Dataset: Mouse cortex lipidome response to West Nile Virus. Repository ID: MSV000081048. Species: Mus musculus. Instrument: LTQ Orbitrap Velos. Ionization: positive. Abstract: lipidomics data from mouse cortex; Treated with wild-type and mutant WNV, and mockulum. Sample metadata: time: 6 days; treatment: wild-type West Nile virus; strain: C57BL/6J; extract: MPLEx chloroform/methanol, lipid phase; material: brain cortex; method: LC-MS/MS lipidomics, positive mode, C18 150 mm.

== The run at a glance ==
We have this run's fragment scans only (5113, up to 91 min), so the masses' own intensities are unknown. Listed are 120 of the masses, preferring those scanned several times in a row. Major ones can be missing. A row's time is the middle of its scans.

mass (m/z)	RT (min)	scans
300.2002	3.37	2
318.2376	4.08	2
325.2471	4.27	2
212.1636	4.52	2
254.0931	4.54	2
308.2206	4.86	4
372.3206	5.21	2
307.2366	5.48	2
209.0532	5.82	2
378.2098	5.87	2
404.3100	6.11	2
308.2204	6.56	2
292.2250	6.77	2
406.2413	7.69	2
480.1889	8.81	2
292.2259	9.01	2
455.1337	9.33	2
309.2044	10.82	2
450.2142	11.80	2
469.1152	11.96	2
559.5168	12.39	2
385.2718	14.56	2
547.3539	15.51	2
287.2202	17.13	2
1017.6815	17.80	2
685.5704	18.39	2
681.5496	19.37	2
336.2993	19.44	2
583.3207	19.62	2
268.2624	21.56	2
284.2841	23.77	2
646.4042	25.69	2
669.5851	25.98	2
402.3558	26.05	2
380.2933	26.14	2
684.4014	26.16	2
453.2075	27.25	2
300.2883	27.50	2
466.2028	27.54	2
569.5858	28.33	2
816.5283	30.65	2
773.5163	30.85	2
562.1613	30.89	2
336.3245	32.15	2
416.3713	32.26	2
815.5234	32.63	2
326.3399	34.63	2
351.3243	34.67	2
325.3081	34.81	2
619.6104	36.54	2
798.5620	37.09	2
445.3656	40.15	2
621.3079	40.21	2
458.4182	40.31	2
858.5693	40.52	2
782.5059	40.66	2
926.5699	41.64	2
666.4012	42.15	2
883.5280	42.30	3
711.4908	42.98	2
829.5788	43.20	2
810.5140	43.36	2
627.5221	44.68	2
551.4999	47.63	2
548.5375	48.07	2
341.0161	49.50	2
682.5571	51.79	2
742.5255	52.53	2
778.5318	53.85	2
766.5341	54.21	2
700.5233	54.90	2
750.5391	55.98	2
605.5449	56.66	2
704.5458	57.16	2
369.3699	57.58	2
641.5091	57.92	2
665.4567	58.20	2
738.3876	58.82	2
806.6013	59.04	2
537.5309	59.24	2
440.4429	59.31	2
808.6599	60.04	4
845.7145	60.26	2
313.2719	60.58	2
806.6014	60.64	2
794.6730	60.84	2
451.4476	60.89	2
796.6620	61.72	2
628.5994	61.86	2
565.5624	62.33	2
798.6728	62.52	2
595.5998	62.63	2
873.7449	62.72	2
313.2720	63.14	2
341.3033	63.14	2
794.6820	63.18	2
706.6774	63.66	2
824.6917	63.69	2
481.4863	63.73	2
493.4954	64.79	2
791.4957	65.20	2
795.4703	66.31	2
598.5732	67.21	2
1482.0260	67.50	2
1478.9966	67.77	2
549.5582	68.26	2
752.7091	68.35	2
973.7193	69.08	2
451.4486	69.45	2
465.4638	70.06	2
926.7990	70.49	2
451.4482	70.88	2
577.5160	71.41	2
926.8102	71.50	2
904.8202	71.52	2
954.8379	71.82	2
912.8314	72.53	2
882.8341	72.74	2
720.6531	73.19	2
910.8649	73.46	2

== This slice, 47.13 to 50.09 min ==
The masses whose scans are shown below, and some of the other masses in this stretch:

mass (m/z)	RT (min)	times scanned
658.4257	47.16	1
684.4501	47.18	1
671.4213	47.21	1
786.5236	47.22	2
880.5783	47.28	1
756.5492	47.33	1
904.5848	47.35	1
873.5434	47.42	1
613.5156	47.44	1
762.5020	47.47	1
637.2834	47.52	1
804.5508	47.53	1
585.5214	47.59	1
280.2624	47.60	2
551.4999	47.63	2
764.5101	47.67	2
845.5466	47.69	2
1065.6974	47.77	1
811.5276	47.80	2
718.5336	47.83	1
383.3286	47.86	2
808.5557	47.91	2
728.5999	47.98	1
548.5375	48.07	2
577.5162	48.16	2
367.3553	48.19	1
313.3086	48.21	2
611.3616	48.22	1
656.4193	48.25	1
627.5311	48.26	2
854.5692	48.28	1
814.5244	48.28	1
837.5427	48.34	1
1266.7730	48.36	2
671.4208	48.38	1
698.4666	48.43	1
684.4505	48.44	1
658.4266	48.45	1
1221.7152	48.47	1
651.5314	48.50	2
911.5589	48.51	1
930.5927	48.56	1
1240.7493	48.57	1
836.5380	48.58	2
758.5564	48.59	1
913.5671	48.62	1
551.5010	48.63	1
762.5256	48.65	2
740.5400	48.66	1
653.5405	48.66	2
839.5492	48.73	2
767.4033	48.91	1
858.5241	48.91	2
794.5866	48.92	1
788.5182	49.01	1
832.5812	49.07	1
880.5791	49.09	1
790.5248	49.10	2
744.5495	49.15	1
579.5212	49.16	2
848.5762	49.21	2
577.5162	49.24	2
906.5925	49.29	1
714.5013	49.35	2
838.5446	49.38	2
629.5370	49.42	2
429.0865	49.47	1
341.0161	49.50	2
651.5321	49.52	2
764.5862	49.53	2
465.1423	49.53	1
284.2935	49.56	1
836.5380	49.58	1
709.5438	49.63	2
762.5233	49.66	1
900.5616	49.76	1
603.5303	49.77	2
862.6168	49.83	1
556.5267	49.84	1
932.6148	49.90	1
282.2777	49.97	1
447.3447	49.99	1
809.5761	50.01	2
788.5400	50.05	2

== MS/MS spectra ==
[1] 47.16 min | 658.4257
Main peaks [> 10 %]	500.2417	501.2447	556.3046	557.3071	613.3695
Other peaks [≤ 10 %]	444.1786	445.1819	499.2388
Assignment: Tentative formulas, best first: C38H60NO8+ 0.10. Neutral losses: C2H7N to 613.3695.

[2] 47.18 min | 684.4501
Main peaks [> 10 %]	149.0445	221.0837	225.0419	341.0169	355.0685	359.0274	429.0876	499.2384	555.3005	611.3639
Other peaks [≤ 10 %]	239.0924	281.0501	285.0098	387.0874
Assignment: Likely siloxane background ion.

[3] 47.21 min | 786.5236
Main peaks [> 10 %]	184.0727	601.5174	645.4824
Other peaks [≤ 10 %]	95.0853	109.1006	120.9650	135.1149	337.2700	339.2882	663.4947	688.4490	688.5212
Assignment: Likely formula C42H76NO10P ([M+H]+, ion C42H77NO10P+). Class: Glycerophospholipids.
Assigned peaks:
184.0727 = C5H15NO4P+
601.5174 = C39H69O4+
645.4824 = C36H70O7P+

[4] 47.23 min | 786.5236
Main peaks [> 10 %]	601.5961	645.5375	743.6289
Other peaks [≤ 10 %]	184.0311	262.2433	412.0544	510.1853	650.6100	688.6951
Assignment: Ion formula probably C42H77NO10P+.

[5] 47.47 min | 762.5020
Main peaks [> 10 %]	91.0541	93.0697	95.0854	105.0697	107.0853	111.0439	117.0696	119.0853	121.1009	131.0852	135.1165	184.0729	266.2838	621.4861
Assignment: Ion formula C43H73NO8P+; adduct and structure open. Class: Glycerophospholipids.
Assigned peaks:
91.0541 = C7H7+
93.0697 = C7H9+
95.0854 = C7H11+
105.0697 = C8H9+
107.0853 = C8H11+
111.0439 = C6H7O2+
117.0696 = C9H9+
119.0853 = C9H11+
121.1009 = C9H13+
131.0852 = C10H11+
135.1165 = C10H15+
184.0729 = C5H15NO4P+
266.2838 = C18H36N+
621.4861 = C41H65O4+

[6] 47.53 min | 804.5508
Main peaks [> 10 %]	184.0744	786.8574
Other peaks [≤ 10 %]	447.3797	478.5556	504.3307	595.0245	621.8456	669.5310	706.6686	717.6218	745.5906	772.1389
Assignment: Fragments are those of a phosphatidylcholine. Mass fits PC 38:7, C46H78NO8P, as [M+H]+.

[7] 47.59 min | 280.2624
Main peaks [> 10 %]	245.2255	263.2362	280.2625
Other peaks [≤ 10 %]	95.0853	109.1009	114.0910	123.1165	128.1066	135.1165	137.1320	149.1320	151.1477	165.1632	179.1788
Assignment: Ion formula C18H34NO+; adduct and structure open. Class: Fatty Acyls.
Assigned peaks:
95.0853 = C7H11+
109.1009 = C8H13+
114.0910 = C6H12NO+
123.1165 = C9H15+
128.1066 = C7H14NO+
135.1165 = C10H15+
137.1320 = C10H17+
149.1320 = C11H17+
151.1477 = C11H19+
165.1632 = C12H21+
179.1788 = C13H23+
245.2255 = C18H29+
263.2362 = C18H31O+
280.2625 = C18H34NO+ (precursor)

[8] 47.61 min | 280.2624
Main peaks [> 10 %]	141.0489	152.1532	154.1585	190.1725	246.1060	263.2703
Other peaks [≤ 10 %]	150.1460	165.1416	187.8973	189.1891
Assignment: Ion formula C18H34NO+; adduct and structure open. This scan alone may not settle the call. Much of the strong signal is not assigned to this ion.

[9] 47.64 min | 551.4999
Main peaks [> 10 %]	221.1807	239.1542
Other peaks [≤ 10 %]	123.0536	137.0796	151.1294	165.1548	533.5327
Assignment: Ion formula C35H67O4+; adduct and structure open. This scan alone may not settle the call.

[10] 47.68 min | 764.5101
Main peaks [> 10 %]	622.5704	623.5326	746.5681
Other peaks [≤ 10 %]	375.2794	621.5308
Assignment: Ion formula probably C43H73NO8P+. The selected precursor is its M+2 isotope peak.

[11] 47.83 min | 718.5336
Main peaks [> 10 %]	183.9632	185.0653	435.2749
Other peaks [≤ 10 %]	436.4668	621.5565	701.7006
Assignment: Ion formula probably C39H77NO8P+. Class: Glycerophospholipids.
Assigned peaks:
183.9632 = C2H3NO7P+

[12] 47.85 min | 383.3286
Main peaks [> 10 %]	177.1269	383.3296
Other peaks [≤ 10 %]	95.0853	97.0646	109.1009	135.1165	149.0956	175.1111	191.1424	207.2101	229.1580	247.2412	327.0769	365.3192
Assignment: [M+H]+ of C27H42O; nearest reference C12CCC3(C)C(CCC3C(C)CCCC(C)C)C1=CC=C1CC(=O)CCC12C, or a close isomer.
Assigned peaks:
95.0853 = C7H11+
97.0646 = C6H9O+
109.1009 = C8H13+
135.1165 = C10H15+
149.0956 = C10H13O+
175.1111 = C12H15O+
177.1269 = C12H17O+
229.1580 = C16H21O+
247.2412 = C18H31+
365.3192 = C27H41+
383.3296 = C27H43O+ (precursor)

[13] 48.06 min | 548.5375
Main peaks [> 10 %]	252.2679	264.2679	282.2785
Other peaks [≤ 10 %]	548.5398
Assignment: Fragments are those of a ceramide. Mass fits Cer 18:1;O2/18:0, C36H71NO3, as [M+H-H2O]+. Double-bond positions are not determined.
Assigned peaks:
252.2679 = C17H34N+
264.2679 = C18H34N+
282.2785 = C18H36NO+
548.5398 = C36H70NO2+ (precursor)

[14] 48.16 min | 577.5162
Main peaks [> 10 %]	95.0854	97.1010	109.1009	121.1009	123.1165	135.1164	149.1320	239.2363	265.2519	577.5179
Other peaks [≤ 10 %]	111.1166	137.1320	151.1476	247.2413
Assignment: Ion formula C37H69O4+; adduct and structure open. Class: Glycerolipids.
Assigned peaks:
95.0854 = C7H11+
97.1010 = C7H13+
109.1009 = C8H13+
111.1166 = C8H15+
121.1009 = C9H13+
123.1165 = C9H15+
135.1164 = C10H15+
137.1320 = C10H17+
149.1320 = C11H17+
151.1476 = C11H19+
239.2363 = C16H31O+
247.2413 = C18H31+
265.2519 = C18H33O+
577.5179 = C37H69O4+ (precursor)

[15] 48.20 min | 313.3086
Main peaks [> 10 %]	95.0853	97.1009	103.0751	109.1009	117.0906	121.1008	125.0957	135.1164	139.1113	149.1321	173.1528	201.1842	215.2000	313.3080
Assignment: Ion formula C20H41O2+; adduct and structure open. Class: Fatty Acyls.
Assigned peaks:
95.0853 = C7H11+
97.1009 = C7H13+
103.0751 = C5H11O2+
109.1009 = C8H13+
117.0906 = C6H13O2+
121.1008 = C9H13+
125.0957 = C8H13O+
135.1164 = C10H15+
139.1113 = C9H15O+
149.1321 = C11H17+
173.1528 = C10H21O2+
201.1842 = C12H25O2+
215.2000 = C13H27O2+
313.3080 = C20H41O2+ (precursor)

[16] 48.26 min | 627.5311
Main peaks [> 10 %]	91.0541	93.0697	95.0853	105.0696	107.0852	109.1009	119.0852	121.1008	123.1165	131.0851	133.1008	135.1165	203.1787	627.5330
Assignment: Likely formula C41H72O5 ([M+H-H2O]+, ion C41H71O4+). Class: Glycerolipids.
Assigned peaks:
91.0541 = C7H7+
93.0697 = C7H9+
95.0853 = C7H11+
105.0696 = C8H9+
107.0852 = C8H11+
109.1009 = C8H13+
119.0852 = C9H11+
121.1008 = C9H13+
123.1165 = C9H15+
131.0851 = C10H11+
133.1008 = C10H13+
135.1165 = C10H15+
203.1787 = C15H23+
627.5330 = C41H71O4+ (precursor)

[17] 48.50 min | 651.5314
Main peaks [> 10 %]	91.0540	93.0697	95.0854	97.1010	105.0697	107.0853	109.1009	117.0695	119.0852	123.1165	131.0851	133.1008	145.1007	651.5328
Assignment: Ion formula C43H71O4+; adduct and structure open. Class: Glycerolipids.
Assigned peaks:
91.0540 = C7H7+
93.0697 = C7H9+
95.0854 = C7H11+
97.1010 = C7H13+
105.0697 = C8H9+
107.0853 = C8H11+
109.1009 = C8H13+
117.0695 = C9H9+
119.0852 = C9H11+
123.1165 = C9H15+
131.0851 = C10H11+
133.1008 = C10H13+
145.1007 = C11H13+
651.5328 = C43H71O4+ (precursor)

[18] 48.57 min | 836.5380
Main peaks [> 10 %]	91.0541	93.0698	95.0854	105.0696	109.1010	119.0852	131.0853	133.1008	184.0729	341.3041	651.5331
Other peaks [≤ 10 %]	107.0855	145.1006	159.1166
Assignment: Fragments are those of a phosphatidylserine. Mass fits PS 40:6, C46H78NO10P, as [M+H]+. Sum composition; the individual chains are not resolved.
Assigned peaks:
91.0541 = C7H7+
93.0698 = C7H9+
95.0854 = C7H11+
105.0696 = C8H9+
107.0855 = C8H11+
109.1010 = C8H13+
119.0852 = C9H11+
131.0853 = C10H11+
133.1008 = C10H13+
145.1006 = C11H13+
159.1166 = C12H15+
341.3041 = C21H41O3+

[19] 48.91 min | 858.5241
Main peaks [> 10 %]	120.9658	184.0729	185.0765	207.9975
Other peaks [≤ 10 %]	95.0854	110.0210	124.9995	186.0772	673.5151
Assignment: Ion formula C46H78NNaO10P+; adduct and structure open. Class: Glycerophospholipids.
Assigned peaks:
110.0210 = C3H5NNaO2+
207.9975 = C3H8NNaO6P+

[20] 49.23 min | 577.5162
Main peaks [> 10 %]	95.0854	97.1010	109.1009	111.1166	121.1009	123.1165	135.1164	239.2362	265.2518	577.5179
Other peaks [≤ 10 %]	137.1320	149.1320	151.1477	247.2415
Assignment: Ion formula C37H69O4+; adduct and structure open. Class: Glycerolipids.
Assigned peaks:
95.0854 = C7H11+
97.1010 = C7H13+
109.1009 = C8H13+
111.1166 = C8H15+
121.1009 = C9H13+
123.1165 = C9H15+
135.1164 = C10H15+
137.1320 = C10H17+
149.1320 = C11H17+
151.1477 = C11H19+
239.2362 = C16H31O+
247.2415 = C18H31+
265.2518 = C18H33O+
577.5179 = C37H69O4+ (precursor)

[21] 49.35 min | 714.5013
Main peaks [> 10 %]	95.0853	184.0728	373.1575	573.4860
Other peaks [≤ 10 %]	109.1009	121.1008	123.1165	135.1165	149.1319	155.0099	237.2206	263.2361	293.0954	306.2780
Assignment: Ion formula C39H73NO8P+; adduct and structure open. Class: Glycerophospholipids.
Assigned peaks:
95.0853 = C7H11+
109.1009 = C8H13+
121.1008 = C9H13+
123.1165 = C9H15+
135.1165 = C10H15+
184.0728 = C5H15NO4P+
237.2206 = C16H29O+
263.2361 = C18H31O+
573.4860 = C37H65O4+

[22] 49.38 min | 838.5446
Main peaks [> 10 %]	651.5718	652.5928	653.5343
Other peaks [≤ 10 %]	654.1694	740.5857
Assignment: A weak lead: PS 40:6, C46H78NO10P, [M+H]+. The selected precursor is its M+2 isotope peak.

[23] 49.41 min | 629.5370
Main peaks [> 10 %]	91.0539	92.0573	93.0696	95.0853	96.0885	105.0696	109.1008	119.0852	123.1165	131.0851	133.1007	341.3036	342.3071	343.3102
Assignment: Ion formula probably C41H71O4+.

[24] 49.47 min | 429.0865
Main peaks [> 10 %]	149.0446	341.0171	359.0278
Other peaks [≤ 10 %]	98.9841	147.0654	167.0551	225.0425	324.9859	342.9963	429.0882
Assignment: Likely siloxane background ion.

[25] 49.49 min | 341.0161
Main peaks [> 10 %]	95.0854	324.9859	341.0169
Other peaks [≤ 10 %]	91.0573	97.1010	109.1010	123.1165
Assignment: Tentative formulas, best first: C10H15O9P2+ 0.26. Small ions: 109.1010 C8H13+, 97.1010 C7H13+, 95.0854 C7H11+.

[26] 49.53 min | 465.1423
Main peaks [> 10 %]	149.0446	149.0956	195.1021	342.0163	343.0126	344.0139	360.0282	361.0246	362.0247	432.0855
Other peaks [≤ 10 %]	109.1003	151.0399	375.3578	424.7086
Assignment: Small ions: 149.0956 C10H13O+, 109.1003 C8H13+.

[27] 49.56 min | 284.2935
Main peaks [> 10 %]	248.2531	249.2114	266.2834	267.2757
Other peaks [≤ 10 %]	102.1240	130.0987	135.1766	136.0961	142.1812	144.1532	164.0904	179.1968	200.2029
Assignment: Ion formula probably C18H38NO+.

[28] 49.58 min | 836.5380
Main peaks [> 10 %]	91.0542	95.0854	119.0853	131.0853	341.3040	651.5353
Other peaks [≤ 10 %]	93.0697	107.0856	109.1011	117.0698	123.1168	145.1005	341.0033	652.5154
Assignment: [M+H]+ of PS 40:6, C46H78NO10P (rule-based lipid annotation). Only the total of carbons and double bonds is known.
Assigned peaks:
91.0542 = C7H7+
93.0697 = C7H9+
95.0854 = C7H11+
107.0856 = C8H11+
109.1011 = C8H13+
117.0698 = C9H9+
119.0853 = C9H11+
123.1168 = C9H15+
131.0853 = C10H11+
145.1005 = C11H13+
341.0033 = C13H10O9P+
341.3040 = C21H41O3+
651.5353 = C43H71O4+
652.5154 = C38H70NO7+

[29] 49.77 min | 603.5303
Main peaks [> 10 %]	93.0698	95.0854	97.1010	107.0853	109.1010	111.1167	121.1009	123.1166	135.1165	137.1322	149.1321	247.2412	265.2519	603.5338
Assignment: Likely formula C39H72O5 ([M+H-H2O]+, ion C39H71O4+). Class: Glycerolipids.
Assigned peaks:
93.0698 = C7H9+
95.0854 = C7H11+
97.1010 = C7H13+
107.0853 = C8H11+
109.1010 = C8H13+
111.1167 = C8H15+
121.1009 = C9H13+
123.1166 = C9H15+
135.1165 = C10H15+
137.1322 = C10H17+
149.1321 = C11H17+
247.2412 = C18H31+
265.2519 = C18H33O+
603.5338 = C39H71O4+ (precursor)

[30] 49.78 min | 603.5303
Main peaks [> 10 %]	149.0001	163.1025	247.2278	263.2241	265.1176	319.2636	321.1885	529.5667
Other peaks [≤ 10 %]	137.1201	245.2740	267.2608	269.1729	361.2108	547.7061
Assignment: Ion formula C39H71O4+; adduct and structure open. This scan alone may not settle the call.

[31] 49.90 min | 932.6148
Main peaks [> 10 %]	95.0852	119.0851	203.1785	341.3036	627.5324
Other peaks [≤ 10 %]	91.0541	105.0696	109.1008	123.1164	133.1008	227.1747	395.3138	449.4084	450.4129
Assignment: Small ions: 133.1008 C10H13+, 123.1164 C9H15+, 119.0851 C9H11+, 109.1008 C8H13+, 105.0696 C8H9+, 95.0852 C7H11+, 91.0541 C7H7+.

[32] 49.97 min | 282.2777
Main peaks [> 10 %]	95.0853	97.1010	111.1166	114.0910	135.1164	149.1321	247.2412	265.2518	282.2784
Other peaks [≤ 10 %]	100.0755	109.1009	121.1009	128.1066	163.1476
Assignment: A weak lead: FA 18:1 amide, C18H35NO, [M+H]+.
Assigned peaks:
95.0853 = C7H11+
97.1010 = C7H13+
100.0755 = C5H10NO+
109.1009 = C8H13+
111.1166 = C8H15+
114.0910 = C6H12NO+
121.1009 = C9H13+
128.1066 = C7H14NO+
135.1164 = C10H15+
149.1321 = C11H17+
247.2412 = C18H31+
265.2518 = C18H33O+
282.2784 = C18H36NO+ (precursor)

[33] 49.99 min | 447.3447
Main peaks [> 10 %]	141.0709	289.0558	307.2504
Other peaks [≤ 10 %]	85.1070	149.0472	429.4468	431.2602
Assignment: Ion formula probably C28H47O4+. This scan alone may not settle the call. Much of the strong signal is not assigned to this ion.

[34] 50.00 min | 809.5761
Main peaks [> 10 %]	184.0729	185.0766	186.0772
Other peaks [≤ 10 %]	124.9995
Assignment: A weak lead: PE 40:6, C45H78NO8P, [M+NH4]+. This scan alone may not settle the call.
Assigned peaks:
124.9995 = C2H6O4P+
184.0729 = C5H15NO4P+

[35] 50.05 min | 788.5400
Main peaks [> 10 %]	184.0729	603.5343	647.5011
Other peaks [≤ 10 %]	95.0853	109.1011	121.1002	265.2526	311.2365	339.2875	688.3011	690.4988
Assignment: PS 36:2, C42H78NO10P, [M+H]+; phosphatidylserine by its class-specific fragments. Only the total of carbons and double bonds is known.
Assigned peaks:
95.0853 = C7H11+
109.1011 = C8H13+
121.1002 = C9H13+
265.2526 = C18H33O+
339.2875 = C21H39O3+
603.5343 = C39H71O4+
647.5011 = C36H72O7P+

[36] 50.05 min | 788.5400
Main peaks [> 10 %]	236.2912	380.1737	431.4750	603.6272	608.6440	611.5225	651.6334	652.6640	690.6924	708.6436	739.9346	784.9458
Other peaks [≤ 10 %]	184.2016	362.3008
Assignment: Ion formula probably C42H79NO10P+. Much of the strong signal is not assigned to this ion.

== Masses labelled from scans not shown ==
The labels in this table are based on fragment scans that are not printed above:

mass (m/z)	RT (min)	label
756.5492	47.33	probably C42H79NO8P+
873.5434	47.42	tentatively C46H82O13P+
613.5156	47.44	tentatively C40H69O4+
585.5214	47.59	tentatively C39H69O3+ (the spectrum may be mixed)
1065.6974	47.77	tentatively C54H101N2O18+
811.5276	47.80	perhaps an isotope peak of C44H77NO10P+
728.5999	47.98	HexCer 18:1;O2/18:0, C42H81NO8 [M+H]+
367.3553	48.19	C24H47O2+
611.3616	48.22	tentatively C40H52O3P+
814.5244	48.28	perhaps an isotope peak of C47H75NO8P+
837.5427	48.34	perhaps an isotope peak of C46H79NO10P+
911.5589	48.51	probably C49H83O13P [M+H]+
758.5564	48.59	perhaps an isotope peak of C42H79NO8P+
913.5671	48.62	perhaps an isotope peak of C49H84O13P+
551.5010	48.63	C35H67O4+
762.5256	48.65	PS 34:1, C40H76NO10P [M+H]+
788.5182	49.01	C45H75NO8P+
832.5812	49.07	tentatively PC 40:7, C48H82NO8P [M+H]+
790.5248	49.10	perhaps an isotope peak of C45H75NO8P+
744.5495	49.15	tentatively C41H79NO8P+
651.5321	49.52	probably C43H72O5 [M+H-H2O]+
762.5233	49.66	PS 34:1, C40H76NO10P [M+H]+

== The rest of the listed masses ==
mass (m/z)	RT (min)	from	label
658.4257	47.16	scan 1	unlabelled
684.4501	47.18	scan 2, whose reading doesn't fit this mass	unlabelled
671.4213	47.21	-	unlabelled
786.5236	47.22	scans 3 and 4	probably C42H76NO10P [M+H]+
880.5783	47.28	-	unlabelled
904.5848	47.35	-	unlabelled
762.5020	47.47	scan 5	C43H73NO8P+
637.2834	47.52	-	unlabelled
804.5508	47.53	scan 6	PC 38:7, C46H78NO8P [M+H]+
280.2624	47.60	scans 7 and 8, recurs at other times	C18H34NO+ (perhaps background, or a peak's tail)
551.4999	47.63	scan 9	probably C35H67O4+
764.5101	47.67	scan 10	perhaps an isotope peak of C43H73NO8P+
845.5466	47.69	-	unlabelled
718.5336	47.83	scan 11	tentatively C39H77NO8P+
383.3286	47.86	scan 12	tentatively CC(C)CCCC(C)C1CCC2C3=CC=C4CC(=O)CCC4(C)C3CCC21C or an isomer, C27H42O [M+H]+
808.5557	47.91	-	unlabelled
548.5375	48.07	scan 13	Cer 18:1;O2/18:0, C36H71NO3 [M+H-H2O]+
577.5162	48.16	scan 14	C37H69O4+
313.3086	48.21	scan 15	C20H41O2+
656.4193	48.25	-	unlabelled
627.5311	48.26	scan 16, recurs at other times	probably C41H72O5 [M+H-H2O]+ (perhaps background, or a peak's tail)
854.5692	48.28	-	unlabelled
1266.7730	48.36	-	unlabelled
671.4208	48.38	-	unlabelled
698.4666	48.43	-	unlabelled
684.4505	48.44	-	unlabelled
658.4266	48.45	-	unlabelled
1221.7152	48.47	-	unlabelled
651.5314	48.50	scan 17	C43H71O4+
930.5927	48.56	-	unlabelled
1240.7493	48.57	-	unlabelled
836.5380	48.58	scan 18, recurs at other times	PS 40:6, C46H78NO10P [M+H]+ (perhaps background, or a peak's tail)
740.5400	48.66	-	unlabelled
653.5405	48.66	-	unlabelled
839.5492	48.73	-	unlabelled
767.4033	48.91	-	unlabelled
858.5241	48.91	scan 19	C46H78NNaO10P+
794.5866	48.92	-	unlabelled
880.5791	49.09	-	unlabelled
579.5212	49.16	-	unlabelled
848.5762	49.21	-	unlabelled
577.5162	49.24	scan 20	C37H69O4+
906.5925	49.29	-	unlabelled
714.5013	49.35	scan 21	C39H73NO8P+
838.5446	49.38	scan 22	perhaps an isotope peak of C46H79NO10P+
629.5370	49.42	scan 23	perhaps an isotope peak of C41H71O4+
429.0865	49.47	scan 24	probably a siloxane background ion
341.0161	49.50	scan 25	unlabelled
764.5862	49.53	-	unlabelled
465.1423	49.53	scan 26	unlabelled
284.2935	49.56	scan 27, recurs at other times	tentatively C18H38NO+ (perhaps background, or a peak's tail)
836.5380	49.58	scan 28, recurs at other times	PS 40:6, C46H78NO10P [M+H]+ (perhaps background, or a peak's tail)
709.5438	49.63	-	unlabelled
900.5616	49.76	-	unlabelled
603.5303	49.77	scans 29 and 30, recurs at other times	probably C39H72O5 [M+H-H2O]+ (perhaps background, or a peak's tail)
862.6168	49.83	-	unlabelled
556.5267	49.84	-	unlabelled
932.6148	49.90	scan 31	unlabelled
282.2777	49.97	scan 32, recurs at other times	tentatively FA 18:1 amide, C18H35NO [M+H]+, usually a lab contaminant (perhaps background, or a peak's tail)
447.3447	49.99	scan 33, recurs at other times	tentatively C28H47O4+ (the spectrum may be mixed) (perhaps background, or a peak's tail)
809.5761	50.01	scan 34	tentatively PE 40:6, C45H78NO8P [M+NH4]+
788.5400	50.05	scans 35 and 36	PS 36:2, C42H78NO10P [M+H]+